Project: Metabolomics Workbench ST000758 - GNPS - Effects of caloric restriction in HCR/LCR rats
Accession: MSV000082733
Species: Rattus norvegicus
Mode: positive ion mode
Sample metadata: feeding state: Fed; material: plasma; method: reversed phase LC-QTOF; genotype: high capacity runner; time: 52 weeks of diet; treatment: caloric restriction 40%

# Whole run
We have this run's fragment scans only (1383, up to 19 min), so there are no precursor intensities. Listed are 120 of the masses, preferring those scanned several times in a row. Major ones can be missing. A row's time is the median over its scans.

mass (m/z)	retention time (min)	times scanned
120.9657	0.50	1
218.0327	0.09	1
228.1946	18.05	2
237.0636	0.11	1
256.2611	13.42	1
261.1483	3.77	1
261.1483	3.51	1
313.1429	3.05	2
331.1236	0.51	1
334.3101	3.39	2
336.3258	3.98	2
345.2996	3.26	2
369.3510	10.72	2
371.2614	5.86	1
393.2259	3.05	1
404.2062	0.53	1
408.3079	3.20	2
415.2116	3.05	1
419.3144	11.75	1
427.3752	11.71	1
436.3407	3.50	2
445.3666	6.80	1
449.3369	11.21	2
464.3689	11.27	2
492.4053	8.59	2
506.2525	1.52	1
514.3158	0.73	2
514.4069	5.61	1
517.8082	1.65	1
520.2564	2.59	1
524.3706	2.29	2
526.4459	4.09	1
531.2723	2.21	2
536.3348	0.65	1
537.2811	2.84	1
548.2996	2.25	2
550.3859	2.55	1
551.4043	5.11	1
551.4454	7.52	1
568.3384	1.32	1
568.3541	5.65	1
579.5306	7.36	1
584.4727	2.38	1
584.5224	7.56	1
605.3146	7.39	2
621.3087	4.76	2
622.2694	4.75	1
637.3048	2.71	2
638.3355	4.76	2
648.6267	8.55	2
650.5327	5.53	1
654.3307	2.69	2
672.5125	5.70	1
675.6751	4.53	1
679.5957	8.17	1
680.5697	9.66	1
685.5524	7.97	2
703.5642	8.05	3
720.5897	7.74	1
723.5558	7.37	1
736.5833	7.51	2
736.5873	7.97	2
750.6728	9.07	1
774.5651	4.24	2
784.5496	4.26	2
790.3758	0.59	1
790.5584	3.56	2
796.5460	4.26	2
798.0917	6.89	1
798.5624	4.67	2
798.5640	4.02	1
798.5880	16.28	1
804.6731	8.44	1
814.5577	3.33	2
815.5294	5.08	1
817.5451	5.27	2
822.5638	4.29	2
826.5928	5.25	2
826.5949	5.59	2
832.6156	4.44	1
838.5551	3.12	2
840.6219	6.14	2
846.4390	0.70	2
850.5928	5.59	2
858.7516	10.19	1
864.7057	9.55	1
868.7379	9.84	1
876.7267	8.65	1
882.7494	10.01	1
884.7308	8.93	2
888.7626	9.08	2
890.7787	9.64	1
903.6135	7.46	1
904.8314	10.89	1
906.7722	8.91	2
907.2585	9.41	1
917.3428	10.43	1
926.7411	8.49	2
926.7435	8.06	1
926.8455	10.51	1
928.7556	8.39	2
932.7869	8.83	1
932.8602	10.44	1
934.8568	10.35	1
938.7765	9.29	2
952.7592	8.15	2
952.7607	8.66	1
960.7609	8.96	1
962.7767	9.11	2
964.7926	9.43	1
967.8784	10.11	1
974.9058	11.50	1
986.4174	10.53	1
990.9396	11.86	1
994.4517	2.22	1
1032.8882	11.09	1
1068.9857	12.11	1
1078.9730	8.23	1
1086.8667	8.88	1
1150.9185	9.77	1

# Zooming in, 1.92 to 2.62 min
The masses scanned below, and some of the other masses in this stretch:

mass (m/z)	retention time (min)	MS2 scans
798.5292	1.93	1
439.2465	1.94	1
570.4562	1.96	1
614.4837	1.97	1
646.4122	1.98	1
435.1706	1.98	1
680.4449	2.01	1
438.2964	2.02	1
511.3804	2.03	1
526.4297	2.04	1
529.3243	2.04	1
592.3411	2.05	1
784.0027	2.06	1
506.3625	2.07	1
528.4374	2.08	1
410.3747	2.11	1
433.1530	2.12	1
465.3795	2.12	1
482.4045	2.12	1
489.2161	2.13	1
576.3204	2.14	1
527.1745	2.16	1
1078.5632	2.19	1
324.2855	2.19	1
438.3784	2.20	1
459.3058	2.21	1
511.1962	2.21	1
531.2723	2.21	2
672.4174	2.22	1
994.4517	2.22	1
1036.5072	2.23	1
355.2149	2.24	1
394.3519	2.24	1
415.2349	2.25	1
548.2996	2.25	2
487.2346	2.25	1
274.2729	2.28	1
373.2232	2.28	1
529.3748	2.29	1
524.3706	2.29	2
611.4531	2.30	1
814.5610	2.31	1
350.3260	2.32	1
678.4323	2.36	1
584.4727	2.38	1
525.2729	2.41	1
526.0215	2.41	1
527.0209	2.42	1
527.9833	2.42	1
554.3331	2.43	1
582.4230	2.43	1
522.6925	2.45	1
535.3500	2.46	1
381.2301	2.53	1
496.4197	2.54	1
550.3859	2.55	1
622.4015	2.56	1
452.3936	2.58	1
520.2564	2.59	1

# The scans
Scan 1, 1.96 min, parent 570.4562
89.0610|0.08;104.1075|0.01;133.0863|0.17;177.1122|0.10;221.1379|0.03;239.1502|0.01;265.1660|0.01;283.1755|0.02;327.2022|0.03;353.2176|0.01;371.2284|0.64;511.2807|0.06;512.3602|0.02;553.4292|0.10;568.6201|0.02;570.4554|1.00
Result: Likely formula C29H60O9 ([M+NH4]+, ion C29H64NO9+). Confidence 0.96. Class: Organooxygen compounds.
Peak formulas, by exact mass:
- m/z 570.4554 C29H64NO9+ (precursor)
- m/z 553.4292 C29H61O9+ (loss of NH3)
- m/z 371.2284 C16H35O9+
- m/z 327.2022 C14H31O8+
- m/z 221.1379 C10H21O5+
- m/z 177.1122 C8H17O4+
- m/z 133.0863 C6H13O3+
- m/z 89.0610 C4H9O2+
Possible structures for C29H60O9 [M+NH4]+ (probability):
- CCCCCCCCCCCC(C)OCCOCCOCCOCCOCCOCCOCCOCCO (23%)
- CCCCCCCCCCCCCOCCOCCOCCOCCOCCOCCOCCOCCO (6%)
- CCCCCCC(CCCCCC)OCCOCCOCCOCCOCCOCCOCCOCCO (in silico) (3%)
- something else (68%)

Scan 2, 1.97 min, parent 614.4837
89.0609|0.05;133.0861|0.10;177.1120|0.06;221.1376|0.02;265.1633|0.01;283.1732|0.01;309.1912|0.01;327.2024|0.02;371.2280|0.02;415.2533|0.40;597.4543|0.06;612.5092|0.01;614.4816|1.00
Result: Likely formula C31H64O10 ([M+NH4]+, ion C31H68NO10+). Confidence 0.85.
Peak formulas, by exact mass:
- m/z 614.4816 C31H68NO10+ (precursor)
- m/z 415.2533 C18H39O10+
- m/z 371.2280 C16H35O9+
- m/z 327.2024 C14H31O8+
- m/z 221.1376 C10H21O5+
- m/z 177.1120 C8H17O4+
- m/z 133.0861 C6H13O3+
- m/z 89.0609 C4H9O2+
Possible structures for C31H64O10 [M+NH4]+ (probability):
- CCCCCCCCCCCCCOCCOCCOCCOCCOCCOCCOCCOCCOCCO (5%)
- CCCCCCCC(CCCCC)OCCOCCOCCOCCOCCOCCOCCOCCOCCO (5%)
- CCCCCCCCCCCC(C)OCCOCCOCCOCCOCCOCCOCCOCCOCCO (in silico) (3%)
- something else (87%)

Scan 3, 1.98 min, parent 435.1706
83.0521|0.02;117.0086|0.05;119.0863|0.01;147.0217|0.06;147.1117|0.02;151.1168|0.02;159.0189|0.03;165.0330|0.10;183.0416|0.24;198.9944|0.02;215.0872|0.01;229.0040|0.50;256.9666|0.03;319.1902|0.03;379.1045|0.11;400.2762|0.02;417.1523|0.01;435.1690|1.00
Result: Likely formula C19H32O7P2 ([M+H]+, ion C19H33O7P2+). Confidence 0.93. Class: Benzene and substituted derivatives.
Peak formulas, by exact mass:
- m/z 435.1690 C19H33O7P2+ (precursor)
- m/z 319.1902 C19H27O4+
- m/z 147.0217 C5H8O3P+
Possible structures for C19H32O7P2 [M+H]+ (probability):
- CC(C)(C)c1ccc(OP2OCC(CO)(COP(O)O)CO2)c(C(C)(C)C)c1 (in silico) (20%)
- something else (80%)

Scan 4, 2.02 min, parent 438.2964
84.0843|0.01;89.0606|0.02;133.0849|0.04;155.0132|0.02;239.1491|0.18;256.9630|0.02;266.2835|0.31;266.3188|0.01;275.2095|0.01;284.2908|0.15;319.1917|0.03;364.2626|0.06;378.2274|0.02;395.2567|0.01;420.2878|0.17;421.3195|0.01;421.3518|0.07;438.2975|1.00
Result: [M+H]+ of C21H44NO6P. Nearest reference: LPE O-16:1; the fit is partial. Belongs to ether lysophosphatidylethanolamine.
Peak formulas, by exact mass:
- m/z 438.2975 C21H45NO6P+ (precursor)
- m/z 420.2878 C21H43NO5P+ (loss of H2O)
- m/z 364.2626 C18H39NO4P+ (loss of C3H6O2)
- m/z 266.2835 C18H36N+

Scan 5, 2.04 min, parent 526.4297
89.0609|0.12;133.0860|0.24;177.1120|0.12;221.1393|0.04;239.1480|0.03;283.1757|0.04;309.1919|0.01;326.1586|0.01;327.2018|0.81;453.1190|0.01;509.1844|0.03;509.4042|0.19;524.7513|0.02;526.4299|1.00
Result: Likely formula C27H56O8 ([M+NH4]+, ion C27H60NO8+). Confidence 0.92. Class: Organooxygen compounds.
Peak formulas, by exact mass:
- m/z 526.4299 C27H60NO8+ (precursor)
- m/z 509.4042 C27H57O8+ (loss of NH3)
- m/z 327.2018 C14H31O8+
- m/z 283.1757 C12H27O7+

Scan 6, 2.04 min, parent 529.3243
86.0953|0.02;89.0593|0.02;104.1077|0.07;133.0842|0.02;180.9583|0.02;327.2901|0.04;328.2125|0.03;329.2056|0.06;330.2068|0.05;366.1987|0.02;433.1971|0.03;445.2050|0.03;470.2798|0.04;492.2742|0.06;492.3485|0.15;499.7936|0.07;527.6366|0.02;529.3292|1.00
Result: Small ions: 104.1077 C5H14NO+, 89.0593 C4H9O2+. Commonly read as 104.1077 (choline), though other structures fit.

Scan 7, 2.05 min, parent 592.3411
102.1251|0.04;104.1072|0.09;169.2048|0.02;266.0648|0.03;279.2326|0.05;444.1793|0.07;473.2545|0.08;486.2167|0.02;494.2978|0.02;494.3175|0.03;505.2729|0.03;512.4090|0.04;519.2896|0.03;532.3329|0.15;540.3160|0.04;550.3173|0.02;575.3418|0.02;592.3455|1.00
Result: Small ions: 104.1072 C5H14NO+. Commonly read as 104.1072 (choline), though other structures fit. Ranked ion formulas (unconfirmed): C39H46NO4+ 0.19.

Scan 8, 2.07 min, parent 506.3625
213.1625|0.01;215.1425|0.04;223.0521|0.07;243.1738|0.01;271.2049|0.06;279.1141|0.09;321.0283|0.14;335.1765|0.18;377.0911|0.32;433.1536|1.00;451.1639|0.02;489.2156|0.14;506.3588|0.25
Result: Best ion formula, uncertain: C26H53NO6P+. Some main peaks are unassigned, so the spectrum may be mixed.

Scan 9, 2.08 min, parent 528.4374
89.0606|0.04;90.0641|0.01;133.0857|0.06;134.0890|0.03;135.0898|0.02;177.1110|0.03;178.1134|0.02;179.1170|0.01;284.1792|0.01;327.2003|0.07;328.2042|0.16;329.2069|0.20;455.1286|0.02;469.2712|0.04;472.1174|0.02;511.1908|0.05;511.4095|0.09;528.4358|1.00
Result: Best ion formula, uncertain: C27H60NO8+. The selected precursor is its M+2 isotope peak.

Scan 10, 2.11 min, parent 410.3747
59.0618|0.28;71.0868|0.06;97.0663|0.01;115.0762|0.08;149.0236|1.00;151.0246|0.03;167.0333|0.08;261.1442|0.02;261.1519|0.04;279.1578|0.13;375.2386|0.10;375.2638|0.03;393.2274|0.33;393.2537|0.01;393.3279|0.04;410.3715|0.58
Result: Small ions: 115.0762 C6H11O2+, 71.0868 C5H11+.

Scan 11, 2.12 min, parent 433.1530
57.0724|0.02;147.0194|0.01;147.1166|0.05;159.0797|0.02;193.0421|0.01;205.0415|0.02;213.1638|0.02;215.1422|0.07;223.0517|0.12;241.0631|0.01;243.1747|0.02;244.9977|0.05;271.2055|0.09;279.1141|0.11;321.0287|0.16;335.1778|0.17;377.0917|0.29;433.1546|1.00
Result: Neutral losses: C4H8 to 377.0917, H3PO4 to 335.1778. Ranked ion formulas (unconfirmed): C24H27NaO4P+ 0.11.

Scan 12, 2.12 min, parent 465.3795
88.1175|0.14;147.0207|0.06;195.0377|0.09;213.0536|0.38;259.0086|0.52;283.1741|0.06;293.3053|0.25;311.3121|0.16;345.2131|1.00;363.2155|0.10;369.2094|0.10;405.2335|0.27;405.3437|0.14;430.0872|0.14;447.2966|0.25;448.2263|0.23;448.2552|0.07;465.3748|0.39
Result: Best ion formula, uncertain: C25H53O7+. Another ion of the same compound would help confirm this.

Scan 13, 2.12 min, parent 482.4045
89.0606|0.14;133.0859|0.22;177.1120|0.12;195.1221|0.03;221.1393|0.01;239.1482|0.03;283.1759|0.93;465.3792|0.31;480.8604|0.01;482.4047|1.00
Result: Likely formula C25H52O7 ([M+NH4]+, ion C25H56NO7+). Confidence 0.94. Class: Organooxygen compounds.
Peak formulas, by exact mass:
- m/z 482.4047 C25H56NO7+ (precursor)
- m/z 465.3792 C25H53O7+ (loss of NH3)
- m/z 283.1759 C12H27O7+
Possible structures for C25H52O7 [M+NH4]+ (probability):
- CCCCCCCCCCCCCOCCOCCOCCOCCOCCOCCO (22%)
- CCCCCCCCCCCC(C)OCCOCCOCCOCCOCCOCCO (in silico) (10%)
- something else (68%)

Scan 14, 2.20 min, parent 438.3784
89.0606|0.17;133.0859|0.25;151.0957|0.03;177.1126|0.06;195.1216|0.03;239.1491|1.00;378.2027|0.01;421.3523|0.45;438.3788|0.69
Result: Likely formula C23H48O6 ([M+NH4]+, ion C23H52NO6+). Confidence 0.98. Class: Organooxygen compounds.
Peak formulas, by exact mass:
- m/z 438.3788 C23H52NO6+ (precursor)
- m/z 421.3523 C23H49O6+ (loss of NH3)
- m/z 239.1491 C10H23O6+
Possible structures for C23H48O6 [M+NH4]+ (probability):
- 2-[2-[2-[2-(2-tridecoxyethoxy)ethoxy]ethoxy]ethoxy]ethanol, CCCCCCCCCCCCCOCCOCCOCCOCCOCCO (20%)
- CCCCCCCCCCCC(C)OCCOCCOCCOCCOCCO (in silico) (8%)
- CC(C)CC(C)CCCC(C)CCOCCOCCOCCOCCOCCO (3%)
- something else (69%)

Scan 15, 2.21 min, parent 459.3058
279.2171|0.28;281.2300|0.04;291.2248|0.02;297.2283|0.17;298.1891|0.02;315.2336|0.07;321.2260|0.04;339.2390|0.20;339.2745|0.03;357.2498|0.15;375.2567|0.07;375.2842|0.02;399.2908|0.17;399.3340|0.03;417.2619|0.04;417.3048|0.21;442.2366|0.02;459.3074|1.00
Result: Appears at about the same time as scan 14, and the two masses fit one molecule, C23H48O6, as [M+NH4]+ there and [M+K]+ here. That would make the ion C23H48KO6+.

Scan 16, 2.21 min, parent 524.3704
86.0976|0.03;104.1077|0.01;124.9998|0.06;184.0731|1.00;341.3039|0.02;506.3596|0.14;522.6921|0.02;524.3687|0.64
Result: C26H54NO7P, seen as [M+H]+: LPC 18:0. Compound class: lysophosphatidylcholine.
Peak formulas, by exact mass:
- m/z 524.3687 C26H55NO7P+ (precursor)
- m/z 506.3596 C26H53NO6P+ (loss of H2O)
- m/z 184.0731 C5H15NO4P+
- m/z 104.1077 C5H14NO+
- m/z 86.0976 C5H12N+

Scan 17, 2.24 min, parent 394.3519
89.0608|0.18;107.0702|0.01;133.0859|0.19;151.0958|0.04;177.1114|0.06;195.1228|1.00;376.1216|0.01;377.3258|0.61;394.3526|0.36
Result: Likely formula C21H44O5 ([M+NH4]+, ion C21H48NO5+). Confidence 0.95. Class: Organooxygen compounds.
Peak formulas, by exact mass:
- m/z 394.3526 C21H48NO5+ (precursor)
- m/z 377.3258 C21H45O5+ (loss of NH3)
- m/z 195.1228 C8H19O5+
- m/z 151.0958 C6H15O4+
Possible structures for C21H44O5 [M+NH4]+ (probability):
- 2-[2-[2-(2-tridecoxyethoxy)ethoxy]ethoxy]ethanol, CCCCCCCCCCCCCOCCOCCOCCOCCO (26%)
- 2-[2-[2-[2-(11-methyldodecoxy)ethoxy]ethoxy]ethoxy]ethanol, CC(C)CCCCCCCCCCOCCOCCOCCOCCO (3%)
- something else (71%)

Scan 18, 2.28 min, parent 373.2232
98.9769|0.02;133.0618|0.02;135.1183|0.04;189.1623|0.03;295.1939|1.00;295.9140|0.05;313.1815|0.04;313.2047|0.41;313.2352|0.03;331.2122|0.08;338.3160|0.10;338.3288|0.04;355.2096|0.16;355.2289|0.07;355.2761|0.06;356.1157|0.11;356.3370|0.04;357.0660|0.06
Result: Neutral losses: C2H4O2 to 313.2047. Ranked ion formulas (unconfirmed): C20H29N4O3+ 0.44.

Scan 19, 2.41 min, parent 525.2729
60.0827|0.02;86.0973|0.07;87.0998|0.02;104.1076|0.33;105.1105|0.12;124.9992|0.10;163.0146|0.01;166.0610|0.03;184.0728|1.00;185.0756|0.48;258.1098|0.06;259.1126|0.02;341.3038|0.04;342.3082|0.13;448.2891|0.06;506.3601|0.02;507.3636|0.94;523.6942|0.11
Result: Small ions: 104.1076 C5H14NO+, 86.0973 C5H12N+. Commonly read as 104.1076 (choline), though other structures fit.

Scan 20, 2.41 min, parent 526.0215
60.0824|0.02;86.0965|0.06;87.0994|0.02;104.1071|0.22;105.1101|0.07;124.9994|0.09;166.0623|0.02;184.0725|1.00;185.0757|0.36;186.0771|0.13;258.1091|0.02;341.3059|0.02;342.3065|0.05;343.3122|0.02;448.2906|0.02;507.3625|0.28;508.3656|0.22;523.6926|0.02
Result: Small ions: 104.1071 C5H14NO+, 86.0965 C5H12N+. Commonly read as 104.1071 (choline), though other structures fit.

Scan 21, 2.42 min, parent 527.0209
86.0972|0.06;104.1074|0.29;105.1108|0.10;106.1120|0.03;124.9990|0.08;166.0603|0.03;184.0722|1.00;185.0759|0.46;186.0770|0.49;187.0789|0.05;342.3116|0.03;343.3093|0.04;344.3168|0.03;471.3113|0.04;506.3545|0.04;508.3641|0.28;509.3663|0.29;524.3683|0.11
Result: Small ions: 104.1074 C5H14NO+, 86.0972 C5H12N+. Commonly read as 104.1074 (choline), though other structures fit.

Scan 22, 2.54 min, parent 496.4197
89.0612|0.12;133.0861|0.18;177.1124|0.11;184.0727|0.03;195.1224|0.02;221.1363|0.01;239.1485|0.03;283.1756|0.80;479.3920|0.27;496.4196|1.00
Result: Likely formula C26H54O7 ([M+NH4]+, ion C26H58NO7+). Confidence 0.99. Class: Organooxygen compounds.
Peak formulas, by exact mass:
- m/z 496.4196 C26H58NO7+ (precursor)
- m/z 283.1756 C12H27O7+

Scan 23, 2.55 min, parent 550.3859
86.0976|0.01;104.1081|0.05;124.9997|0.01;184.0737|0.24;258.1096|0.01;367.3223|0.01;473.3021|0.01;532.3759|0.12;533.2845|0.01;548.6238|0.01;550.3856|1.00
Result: Level 3: LPC 20:1 | C28H56NO7P | [M+H]+.
Peak formulas, by exact mass:
- m/z 550.3856 C28H57NO7P+ (precursor)
- m/z 532.3759 C28H55NO6P+ (loss of H2O)
- m/z 367.3223 C23H43O3+
- m/z 184.0737 C5H15NO4P+
- m/z 124.9997 C2H6O4P+
- m/z 104.1081 C5H14NO+

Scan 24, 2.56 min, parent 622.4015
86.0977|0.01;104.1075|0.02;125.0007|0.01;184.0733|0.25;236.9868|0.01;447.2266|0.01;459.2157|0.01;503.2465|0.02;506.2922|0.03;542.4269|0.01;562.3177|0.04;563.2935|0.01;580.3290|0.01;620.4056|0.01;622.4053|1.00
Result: Likely formula C31H60NO9P ([M+H]+, ion C31H61NO9P+). Confidence 0.75.
Peak formulas, by exact mass:
- m/z 622.4053 C31H61NO9P+ (precursor)
- m/z 506.2922 C24H45NO8P+
- m/z 184.0733 C5H15NO4P+
- m/z 104.1075 C5H14NO+

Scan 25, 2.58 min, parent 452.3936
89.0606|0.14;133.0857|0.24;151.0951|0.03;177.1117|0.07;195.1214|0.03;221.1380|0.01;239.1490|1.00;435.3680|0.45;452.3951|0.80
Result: Likely formula C24H50O6 ([M+NH4]+, ion C24H54NO6+). Confidence 0.98. Class: Organooxygen compounds.
Peak formulas, by exact mass:
- m/z 452.3951 C24H54NO6+ (precursor)
- m/z 435.3680 C24H51O6+ (loss of NH3)
- m/z 239.1490 C10H23O6+
Possible structures for C24H50O6 [M+NH4]+ (probability):
- CCCCCCCCCCCCCCOCCOCCOCCOCCOCCO (43%)
- CCCCCCCCCCCCC(C)OCCOCCOCCOCCOCCO (in silico) (5%)
- something else (52%)

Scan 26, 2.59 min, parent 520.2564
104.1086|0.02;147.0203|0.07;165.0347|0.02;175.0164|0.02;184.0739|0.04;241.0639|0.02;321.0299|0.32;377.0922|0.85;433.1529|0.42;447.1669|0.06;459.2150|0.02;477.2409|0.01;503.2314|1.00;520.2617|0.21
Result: Best formula C28H39N3O4 as [M+K]+; not identified further.
Peak formulas, by exact mass:
- m/z 520.2617 C28H39KN3O4+ (precursor)
- m/z 503.2314 C28H36KN2O4+ (loss of NH3)
- m/z 447.1669 C24H28KN2O4+ (loss of C4H11N)
- m/z 433.1529 C23H26KN2O4+ (loss of C5H13N)
- m/z 377.0922 C19H18KN2O4+
- m/z 321.0299 C15H10KN2O4+

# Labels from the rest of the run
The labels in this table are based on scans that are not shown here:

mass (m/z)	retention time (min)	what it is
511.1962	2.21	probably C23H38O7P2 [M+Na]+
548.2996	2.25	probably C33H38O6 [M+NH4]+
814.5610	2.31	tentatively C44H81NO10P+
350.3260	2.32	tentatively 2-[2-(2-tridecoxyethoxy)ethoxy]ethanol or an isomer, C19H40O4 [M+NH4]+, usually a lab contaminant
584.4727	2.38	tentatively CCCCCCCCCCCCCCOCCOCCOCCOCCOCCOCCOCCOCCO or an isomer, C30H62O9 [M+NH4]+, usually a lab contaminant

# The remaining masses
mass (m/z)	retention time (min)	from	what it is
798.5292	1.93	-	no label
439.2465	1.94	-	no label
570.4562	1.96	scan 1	probably C29H60O9 [M+NH4]+, in a PEG-type series, so probably a contaminant
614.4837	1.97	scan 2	probably C31H64O10 [M+NH4]+, in a PEG-type series, so probably a contaminant
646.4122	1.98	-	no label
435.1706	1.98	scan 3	probably C19H32O7P2 [M+H]+
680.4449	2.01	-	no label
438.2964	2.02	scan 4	tentatively LPE O-16:1 or an isomer, C21H44NO6P [M+H]+
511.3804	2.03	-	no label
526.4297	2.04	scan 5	probably C27H56O8 [M+NH4]+, in a PEG-type series, so probably a contaminant
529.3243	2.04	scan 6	no label
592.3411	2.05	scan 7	no label
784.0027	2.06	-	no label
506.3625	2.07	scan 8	tentatively C26H53NO6P+ (the spectrum may be mixed)
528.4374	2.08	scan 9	perhaps an isotope peak of C27H60NO8+
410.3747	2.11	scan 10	no label
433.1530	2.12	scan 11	no label
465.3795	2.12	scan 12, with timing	probably [M+H]+ of the molecule that gives 482.4045 (C25H52O7), in a PEG-type series, so probably a contaminant
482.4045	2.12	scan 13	probably C25H52O7 [M+NH4]+, in a PEG-type series, so probably a contaminant
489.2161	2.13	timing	probably [M+H]+ of the molecule that gives 511.1962 (C23H38O7P2)
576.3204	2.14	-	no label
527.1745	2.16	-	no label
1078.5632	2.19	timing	probably [2M+NH4]+ of the molecule that gives 548.2996 (C33H38O6)
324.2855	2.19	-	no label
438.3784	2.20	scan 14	probably C23H48O6 [M+NH4]+, in a PEG-type series, so probably a contaminant
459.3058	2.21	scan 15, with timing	probably [M+K]+ of the molecule that gives 438.3784 (C23H48O6), in a PEG-type series, so probably a contaminant
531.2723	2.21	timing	probably [M+H]+ of the molecule that gives 548.2996 (C33H38O6)
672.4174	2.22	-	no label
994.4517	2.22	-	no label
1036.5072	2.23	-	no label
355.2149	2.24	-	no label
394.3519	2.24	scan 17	probably C21H44O5 [M+NH4]+, in a PEG-type series, so probably a contaminant
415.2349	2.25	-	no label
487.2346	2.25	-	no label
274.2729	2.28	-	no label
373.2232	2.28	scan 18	no label
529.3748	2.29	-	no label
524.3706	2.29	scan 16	putatively LPC 18:0, C26H54NO7P [M+H]+
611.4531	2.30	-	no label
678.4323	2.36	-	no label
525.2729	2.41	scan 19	no label
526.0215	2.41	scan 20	no label
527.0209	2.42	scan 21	no label
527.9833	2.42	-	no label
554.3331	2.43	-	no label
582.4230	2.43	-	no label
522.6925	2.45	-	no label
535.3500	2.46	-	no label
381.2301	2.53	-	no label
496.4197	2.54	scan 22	probably C26H54O7 [M+NH4]+, in a PEG-type series, so probably a contaminant
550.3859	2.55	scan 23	LPC 20:1, C28H56NO7P [M+H]+
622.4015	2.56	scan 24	probably C31H60NO9P [M+H]+
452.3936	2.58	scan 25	probably C24H50O6 [M+NH4]+, in a PEG-type series, so probably a contaminant
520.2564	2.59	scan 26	probably C28H39N3O4 [M+K]+

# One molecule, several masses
- At 2.12 min, 2 masses probably come from one molecule, C25H52O7, in a PEG-type series, so probably a contaminant: 482.4045 [M+NH4]+ and 465.3795 [M+H]+.
- At 2.20 min, 2 masses probably come from one molecule, C23H48O6, in a PEG-type series, so probably a contaminant: 438.3784 [M+NH4]+ and 459.3058 [M+K]+.
- At 2.21 min, 2 masses probably come from one molecule, C23H38O7P2: 511.1962 [M+Na]+ and 489.2161 [M+H]+.
- At 2.25 min, 3 masses probably come from one molecule, C33H38O6: 548.2996 [M+NH4]+, 531.2723 [M+H]+ and 1078.5632 [2M+NH4]+.